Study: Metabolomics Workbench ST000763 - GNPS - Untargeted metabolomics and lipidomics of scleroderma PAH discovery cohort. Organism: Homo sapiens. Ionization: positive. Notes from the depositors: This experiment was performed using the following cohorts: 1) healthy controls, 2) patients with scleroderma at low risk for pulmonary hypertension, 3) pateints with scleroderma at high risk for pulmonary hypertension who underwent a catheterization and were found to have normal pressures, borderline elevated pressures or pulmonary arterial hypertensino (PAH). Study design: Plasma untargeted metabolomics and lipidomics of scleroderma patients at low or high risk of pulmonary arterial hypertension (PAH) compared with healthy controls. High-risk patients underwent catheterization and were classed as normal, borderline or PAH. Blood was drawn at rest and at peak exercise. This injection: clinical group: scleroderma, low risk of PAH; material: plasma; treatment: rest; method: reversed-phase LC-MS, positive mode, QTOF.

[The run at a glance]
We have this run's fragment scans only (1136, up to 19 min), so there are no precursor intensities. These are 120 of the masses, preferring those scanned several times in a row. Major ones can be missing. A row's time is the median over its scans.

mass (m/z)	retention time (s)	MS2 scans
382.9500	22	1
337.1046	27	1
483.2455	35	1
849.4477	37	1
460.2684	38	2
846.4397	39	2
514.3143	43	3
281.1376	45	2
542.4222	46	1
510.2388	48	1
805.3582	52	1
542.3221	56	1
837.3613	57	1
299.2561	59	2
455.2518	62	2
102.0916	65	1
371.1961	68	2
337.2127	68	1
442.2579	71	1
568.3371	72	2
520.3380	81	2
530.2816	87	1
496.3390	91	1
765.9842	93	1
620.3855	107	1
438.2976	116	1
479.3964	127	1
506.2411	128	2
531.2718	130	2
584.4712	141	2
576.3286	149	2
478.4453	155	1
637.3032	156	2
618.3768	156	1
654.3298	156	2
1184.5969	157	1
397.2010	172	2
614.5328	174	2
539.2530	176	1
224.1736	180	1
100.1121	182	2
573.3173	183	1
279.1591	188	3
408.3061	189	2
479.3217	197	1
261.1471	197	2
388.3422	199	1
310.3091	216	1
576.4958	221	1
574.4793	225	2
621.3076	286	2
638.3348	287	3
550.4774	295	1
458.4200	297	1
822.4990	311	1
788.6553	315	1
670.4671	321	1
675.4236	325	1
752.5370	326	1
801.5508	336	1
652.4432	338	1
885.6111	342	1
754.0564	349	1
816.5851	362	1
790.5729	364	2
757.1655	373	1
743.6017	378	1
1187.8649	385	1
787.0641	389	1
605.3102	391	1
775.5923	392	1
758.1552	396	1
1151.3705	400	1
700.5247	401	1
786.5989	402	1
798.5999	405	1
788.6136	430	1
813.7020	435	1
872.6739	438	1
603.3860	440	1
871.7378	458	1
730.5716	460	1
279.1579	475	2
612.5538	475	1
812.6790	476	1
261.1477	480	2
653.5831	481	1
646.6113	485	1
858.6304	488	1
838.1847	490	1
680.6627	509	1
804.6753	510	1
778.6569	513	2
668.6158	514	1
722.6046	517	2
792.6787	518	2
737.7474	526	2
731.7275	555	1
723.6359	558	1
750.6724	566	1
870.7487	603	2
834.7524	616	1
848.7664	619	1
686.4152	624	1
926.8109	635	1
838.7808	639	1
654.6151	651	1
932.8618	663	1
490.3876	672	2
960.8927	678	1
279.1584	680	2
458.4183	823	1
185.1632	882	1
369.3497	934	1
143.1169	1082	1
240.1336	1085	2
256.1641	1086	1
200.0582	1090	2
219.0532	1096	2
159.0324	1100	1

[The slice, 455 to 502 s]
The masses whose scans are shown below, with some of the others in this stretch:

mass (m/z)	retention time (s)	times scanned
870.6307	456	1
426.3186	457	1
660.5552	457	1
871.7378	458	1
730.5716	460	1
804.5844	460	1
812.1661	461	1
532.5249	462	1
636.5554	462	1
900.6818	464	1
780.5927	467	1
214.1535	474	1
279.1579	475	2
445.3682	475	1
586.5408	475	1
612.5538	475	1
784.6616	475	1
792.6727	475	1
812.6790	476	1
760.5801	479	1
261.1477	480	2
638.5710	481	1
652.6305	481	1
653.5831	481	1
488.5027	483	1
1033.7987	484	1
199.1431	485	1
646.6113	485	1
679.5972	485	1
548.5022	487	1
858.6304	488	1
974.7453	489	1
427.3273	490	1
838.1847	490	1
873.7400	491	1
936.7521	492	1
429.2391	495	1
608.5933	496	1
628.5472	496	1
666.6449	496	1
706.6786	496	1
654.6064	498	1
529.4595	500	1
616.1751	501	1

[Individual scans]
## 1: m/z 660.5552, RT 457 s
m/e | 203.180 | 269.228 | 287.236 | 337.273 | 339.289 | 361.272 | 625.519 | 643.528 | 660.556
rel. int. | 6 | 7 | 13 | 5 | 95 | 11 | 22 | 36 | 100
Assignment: diacylglycerol; DG 18:1_20:4; C41H70O5; [M+NH4]+.
Assigned peaks: m/z 203.180 C15H23+; m/z 269.228 C20H29+; m/z 287.236 C20H31O+; m/z 337.273 C21H37O3+; m/z 339.289 C21H39O3+; m/z 361.272 C23H37O3+; m/z 625.519 C41H69O4+ loss of H2O + NH3; m/z 643.528 C41H71O5+ loss of NH3; m/z 660.556 precursor

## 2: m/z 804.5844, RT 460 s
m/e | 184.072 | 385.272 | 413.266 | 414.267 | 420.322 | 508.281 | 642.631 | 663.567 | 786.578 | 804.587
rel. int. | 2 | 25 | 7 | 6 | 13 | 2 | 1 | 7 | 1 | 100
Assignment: Composition C47H83NO7P+; not identified further. Estimated probability 0.95. Class: Glycerophospholipids.
Assigned peaks: m/z 184.072 C5H15NO4P+; m/z 413.266 C19H42O7P+; m/z 420.322 C22H47NO4P+; m/z 508.281 C27H43NO6P+; m/z 786.578 C47H81NO6P+ loss of H2O; m/z 804.587 precursor

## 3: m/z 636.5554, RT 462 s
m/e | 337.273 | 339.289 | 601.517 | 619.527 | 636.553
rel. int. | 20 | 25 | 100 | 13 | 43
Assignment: Fragments are those of a diacylglycerol. Mass fits DG 18:1_18:2, C39H70O5, as [M+NH4]+.
Assigned peaks: m/z 337.273 C21H37O3+; m/z 339.289 C21H39O3+; m/z 601.517 C39H69O4+ loss of H2O + NH3; m/z 619.527 C39H71O5+ loss of NH3; m/z 636.553 precursor

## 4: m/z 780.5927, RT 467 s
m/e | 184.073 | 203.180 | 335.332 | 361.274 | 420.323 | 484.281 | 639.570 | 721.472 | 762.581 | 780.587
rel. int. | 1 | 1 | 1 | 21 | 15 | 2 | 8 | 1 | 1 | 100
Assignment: Composition C45H83NO7P+; not identified further. Estimated probability 1.00. Class: Glycerophospholipids.
Assigned peaks: m/z 184.073 C5H15NO4P+; m/z 203.180 C15H23+; m/z 335.332 C23H43O+; m/z 361.274 C23H37O3+; m/z 420.323 C22H47NO4P+; m/z 484.281 C25H43NO6P+; m/z 639.570 C43H75O3+; m/z 762.581 C45H81NO6P+ loss of H2O; m/z 780.587 precursor

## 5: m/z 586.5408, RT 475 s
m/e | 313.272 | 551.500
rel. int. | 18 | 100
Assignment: Likely formula C35H68O5 ([M+NH4]+, ion C35H72NO5+). Estimated probability 0.98.
Assigned peaks: m/z 313.272 C19H37O3+; m/z 551.500 C35H67O4+ loss of H2O + NH3

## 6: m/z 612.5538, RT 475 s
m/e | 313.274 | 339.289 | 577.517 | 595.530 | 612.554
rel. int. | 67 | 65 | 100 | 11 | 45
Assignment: [M+NH4]+ of DG 16:0_18:1, C37H70O5 (rule-based lipid annotation).
Assigned peaks: m/z 313.274 C19H37O3+; m/z 339.289 C21H39O3+; m/z 577.517 C37H69O4+ loss of H2O + NH3; m/z 595.530 C37H71O5+ loss of NH3; m/z 612.554 precursor

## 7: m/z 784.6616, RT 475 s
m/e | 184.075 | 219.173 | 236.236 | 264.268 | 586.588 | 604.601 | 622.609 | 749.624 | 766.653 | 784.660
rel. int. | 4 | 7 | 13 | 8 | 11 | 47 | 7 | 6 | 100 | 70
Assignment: Likely formula C46H89NO8 ([M+H]+, ion C46H90NO8+). Estimated probability 0.99. Class: Sphingolipids.
Assigned peaks: m/z 184.075 C12H10NO+; m/z 219.173 C15H23O+; m/z 236.236 C16H30N+; m/z 264.268 C18H34N+; m/z 604.601 C40H78NO2+; m/z 622.609 C40H80NO3+; m/z 766.653 C46H88NO7+ loss of H2O; m/z 784.660 precursor

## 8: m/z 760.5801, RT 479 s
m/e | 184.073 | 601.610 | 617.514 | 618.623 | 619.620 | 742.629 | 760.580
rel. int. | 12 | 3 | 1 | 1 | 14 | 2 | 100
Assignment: PC 34:1, C42H82NO8P, [M+H]+; phosphatidylcholine by its class-specific fragments. Only the total of carbons and double bonds is known.
Assigned peaks: m/z 184.073 C5H15NO4P+; m/z 617.514 C39H69O5+; m/z 618.623 C41H80NO2+; m/z 760.580 precursor

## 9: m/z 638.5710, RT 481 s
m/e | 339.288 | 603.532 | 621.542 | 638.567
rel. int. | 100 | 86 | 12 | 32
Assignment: diacylglycerol; DG 18:1_18:1; C39H72O5; [M+NH4]+.
Assigned peaks: m/z 339.288 C21H39O3+; m/z 603.532 C39H71O4+ loss of H2O + NH3; m/z 621.542 C39H73O5+ loss of NH3; m/z 638.567 precursor

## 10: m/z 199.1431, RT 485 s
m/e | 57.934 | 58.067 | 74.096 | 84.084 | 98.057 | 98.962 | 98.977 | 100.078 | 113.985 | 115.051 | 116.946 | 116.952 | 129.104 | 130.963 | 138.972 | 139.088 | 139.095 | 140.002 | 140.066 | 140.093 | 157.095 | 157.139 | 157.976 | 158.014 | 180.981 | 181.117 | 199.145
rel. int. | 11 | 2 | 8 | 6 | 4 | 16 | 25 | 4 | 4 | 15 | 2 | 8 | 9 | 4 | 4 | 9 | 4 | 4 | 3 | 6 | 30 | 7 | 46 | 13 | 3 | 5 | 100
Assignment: Small ions: 139.088 C7H11N2O+, 74.096 C4H12N+. No confident formula. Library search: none.

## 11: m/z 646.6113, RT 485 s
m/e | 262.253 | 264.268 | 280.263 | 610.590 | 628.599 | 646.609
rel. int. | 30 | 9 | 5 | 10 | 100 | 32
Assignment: Likely formula C42H79NO3 ([M+H]+, ion C42H80NO3+). Estimated probability 0.99. Class: Sphingolipids.
Assigned peaks: m/z 262.253 C18H32N+; m/z 264.268 C18H34N+; m/z 280.263 C18H34NO+; m/z 610.590 C42H76NO+ loss of 2 H2O; m/z 628.599 C42H78NO2+ loss of H2O; m/z 646.609 precursor

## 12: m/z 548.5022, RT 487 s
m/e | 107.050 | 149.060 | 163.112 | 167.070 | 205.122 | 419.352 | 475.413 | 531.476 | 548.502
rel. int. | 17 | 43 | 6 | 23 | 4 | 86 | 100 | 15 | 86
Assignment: Composition C35H66NO3+; not identified further. Estimated probability 1.00. Class: Fatty Acyls.
Assigned peaks: m/z 107.050 C7H7O+; m/z 149.060 C9H9O2+; m/z 163.112 C11H15O+; m/z 167.070 C9H11O3+; m/z 205.122 C13H17O2+; m/z 419.352 C27H47O3+; m/z 475.413 C31H55O3+ loss of C4H11N; m/z 531.476 C35H63O3+ loss of NH3; m/z 548.502 precursor

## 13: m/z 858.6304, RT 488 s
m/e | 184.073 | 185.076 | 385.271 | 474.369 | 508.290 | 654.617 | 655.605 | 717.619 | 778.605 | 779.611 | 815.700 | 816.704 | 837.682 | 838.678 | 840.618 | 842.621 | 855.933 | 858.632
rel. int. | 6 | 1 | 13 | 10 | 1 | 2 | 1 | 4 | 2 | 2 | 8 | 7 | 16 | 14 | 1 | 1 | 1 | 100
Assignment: Composition C51H89NO7P+; not identified further. A better scan would help confirm this.

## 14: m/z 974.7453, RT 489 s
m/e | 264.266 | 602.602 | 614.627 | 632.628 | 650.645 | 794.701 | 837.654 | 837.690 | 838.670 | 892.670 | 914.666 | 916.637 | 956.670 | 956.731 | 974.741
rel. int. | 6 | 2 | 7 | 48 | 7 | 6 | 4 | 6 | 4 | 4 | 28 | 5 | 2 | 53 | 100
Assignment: Neutral losses: C12H20O10 to 650.645. No confident formula. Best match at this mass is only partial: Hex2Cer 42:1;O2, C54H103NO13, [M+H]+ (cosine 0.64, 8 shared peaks).

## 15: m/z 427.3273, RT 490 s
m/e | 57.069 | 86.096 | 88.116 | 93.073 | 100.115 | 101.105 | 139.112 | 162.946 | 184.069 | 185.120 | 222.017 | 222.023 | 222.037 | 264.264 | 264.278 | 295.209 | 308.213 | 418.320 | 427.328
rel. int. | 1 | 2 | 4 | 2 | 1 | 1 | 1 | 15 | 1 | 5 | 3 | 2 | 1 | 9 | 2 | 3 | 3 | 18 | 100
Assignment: Small ions: 86.096 C5H12N+, 57.069 C4H9+. No confident formula. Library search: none.

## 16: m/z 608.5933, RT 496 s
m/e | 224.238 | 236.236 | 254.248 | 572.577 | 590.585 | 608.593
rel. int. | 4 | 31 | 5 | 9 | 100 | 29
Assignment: Tentatively the lipid Cer 39:1;O2 (C39H77NO3, [M+H]+). Estimated probability 0.62.
Assigned peaks: m/z 224.238 C15H30N+; m/z 236.236 C16H30N+; m/z 254.248 C16H32NO+; m/z 572.577 C39H74NO+ loss of 2 H2O; m/z 590.585 C39H76NO2+ loss of H2O; m/z 608.593 precursor

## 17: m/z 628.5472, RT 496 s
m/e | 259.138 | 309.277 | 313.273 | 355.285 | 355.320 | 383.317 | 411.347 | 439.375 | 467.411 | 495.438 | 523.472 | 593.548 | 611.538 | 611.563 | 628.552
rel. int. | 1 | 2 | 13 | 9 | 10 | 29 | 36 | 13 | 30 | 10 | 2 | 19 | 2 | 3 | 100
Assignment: triacylglycerol; TG 34:0; C37H70O6; [M+NH4]+. Only the total of carbons and double bonds is known.
Assigned peaks: m/z 309.277 C20H37O2+; m/z 313.273 C19H37O3+; m/z 355.285 C21H39O4+; m/z 355.320 C22H43O3+; m/z 383.317 C23H43O4+; m/z 411.347 C25H47O4+; m/z 439.375 C27H51O4+; m/z 467.411 C29H55O4+; m/z 495.438 C31H59O4+; m/z 523.472 C33H63O4+; m/z 628.552 precursor

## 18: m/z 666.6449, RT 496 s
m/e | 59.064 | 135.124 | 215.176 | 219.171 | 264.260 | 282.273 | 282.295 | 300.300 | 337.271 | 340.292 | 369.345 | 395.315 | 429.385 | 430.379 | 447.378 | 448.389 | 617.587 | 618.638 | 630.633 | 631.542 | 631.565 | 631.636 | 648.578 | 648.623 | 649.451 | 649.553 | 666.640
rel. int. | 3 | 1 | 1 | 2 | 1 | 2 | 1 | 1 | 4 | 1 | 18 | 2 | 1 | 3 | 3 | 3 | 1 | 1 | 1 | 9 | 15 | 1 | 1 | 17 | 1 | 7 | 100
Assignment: Reads as inorganic or metal-containing ion. A better scan would help confirm this. Estimated probability 0.78.

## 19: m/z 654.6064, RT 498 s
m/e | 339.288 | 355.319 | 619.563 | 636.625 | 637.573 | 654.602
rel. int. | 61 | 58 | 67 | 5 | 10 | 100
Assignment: Tentative composition C40H80NO5+.
Assigned peaks: m/z 339.288 C21H39O3+; m/z 355.319 C22H43O3+; m/z 619.563 C40H75O4+ loss of H2O + NH3; m/z 637.573 C40H77O5+ loss of NH3; m/z 654.602 precursor

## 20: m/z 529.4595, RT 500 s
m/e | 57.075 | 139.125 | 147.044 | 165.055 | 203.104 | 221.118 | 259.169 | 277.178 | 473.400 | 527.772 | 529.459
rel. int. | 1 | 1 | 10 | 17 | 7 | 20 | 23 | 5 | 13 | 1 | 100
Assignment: [M+H]+ of C35H60O3; a weak lead is CCCCCCCCCCCCCCCCCCOC(=O)C=Cc1cc(C(C)(C)C)c(O)c(C(C)(C)C)c1 or something close to it. Estimated probability 0.67.
Assigned peaks: m/z 147.044 C9H7O2+; m/z 165.055 C9H9O3+; m/z 221.118 C13H17O3+; m/z 259.169 C17H23O2+; m/z 473.400 C31H53O3+ loss of C4H8; m/z 529.459 precursor

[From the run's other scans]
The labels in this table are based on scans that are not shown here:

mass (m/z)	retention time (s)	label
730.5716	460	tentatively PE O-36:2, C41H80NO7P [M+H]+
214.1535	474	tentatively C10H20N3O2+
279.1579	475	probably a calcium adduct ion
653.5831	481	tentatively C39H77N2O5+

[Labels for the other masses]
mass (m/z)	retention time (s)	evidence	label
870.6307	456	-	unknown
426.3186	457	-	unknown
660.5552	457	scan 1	DG 18:1_20:4, C41H70O5 [M+NH4]+
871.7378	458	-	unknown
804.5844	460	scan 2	C47H83NO7P+
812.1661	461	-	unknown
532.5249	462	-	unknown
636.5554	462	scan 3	DG 18:1_18:2, C39H70O5 [M+NH4]+
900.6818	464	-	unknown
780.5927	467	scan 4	C45H83NO7P+
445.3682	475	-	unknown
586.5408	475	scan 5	probably C35H68O5 [M+NH4]+
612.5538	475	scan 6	DG 16:0_18:1, C37H70O5 [M+NH4]+
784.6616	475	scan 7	probably C46H89NO8 [M+H]+
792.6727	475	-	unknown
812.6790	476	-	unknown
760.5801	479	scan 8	PC 34:1, C42H82NO8P [M+H]+
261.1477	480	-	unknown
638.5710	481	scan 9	DG 18:1_18:1, C39H72O5 [M+NH4]+
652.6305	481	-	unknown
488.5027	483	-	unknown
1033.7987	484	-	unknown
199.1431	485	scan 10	unknown
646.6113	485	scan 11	probably C42H79NO3 [M+H]+
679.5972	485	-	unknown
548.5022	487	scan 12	C35H66NO3+
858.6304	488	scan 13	probably C51H89NO7P+
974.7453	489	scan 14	unknown
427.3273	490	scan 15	unknown
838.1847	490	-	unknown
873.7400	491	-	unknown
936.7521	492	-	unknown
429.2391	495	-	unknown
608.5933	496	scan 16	tentatively Cer 39:1;O2, C39H77NO3 [M+H]+
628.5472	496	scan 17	TG 34:0, C37H70O6 [M+NH4]+
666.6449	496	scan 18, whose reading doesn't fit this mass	unknown
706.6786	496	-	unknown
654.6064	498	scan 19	tentatively C40H80NO5+
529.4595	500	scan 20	tentatively CCCCCCCCCCCCCCCCCCOC(=O)C=Cc1cc(C(C)(C)C)c(O)c(C(C)(C)C)c1 or an isomer, C35H60O3 [M+H]+, usually a lab contaminant
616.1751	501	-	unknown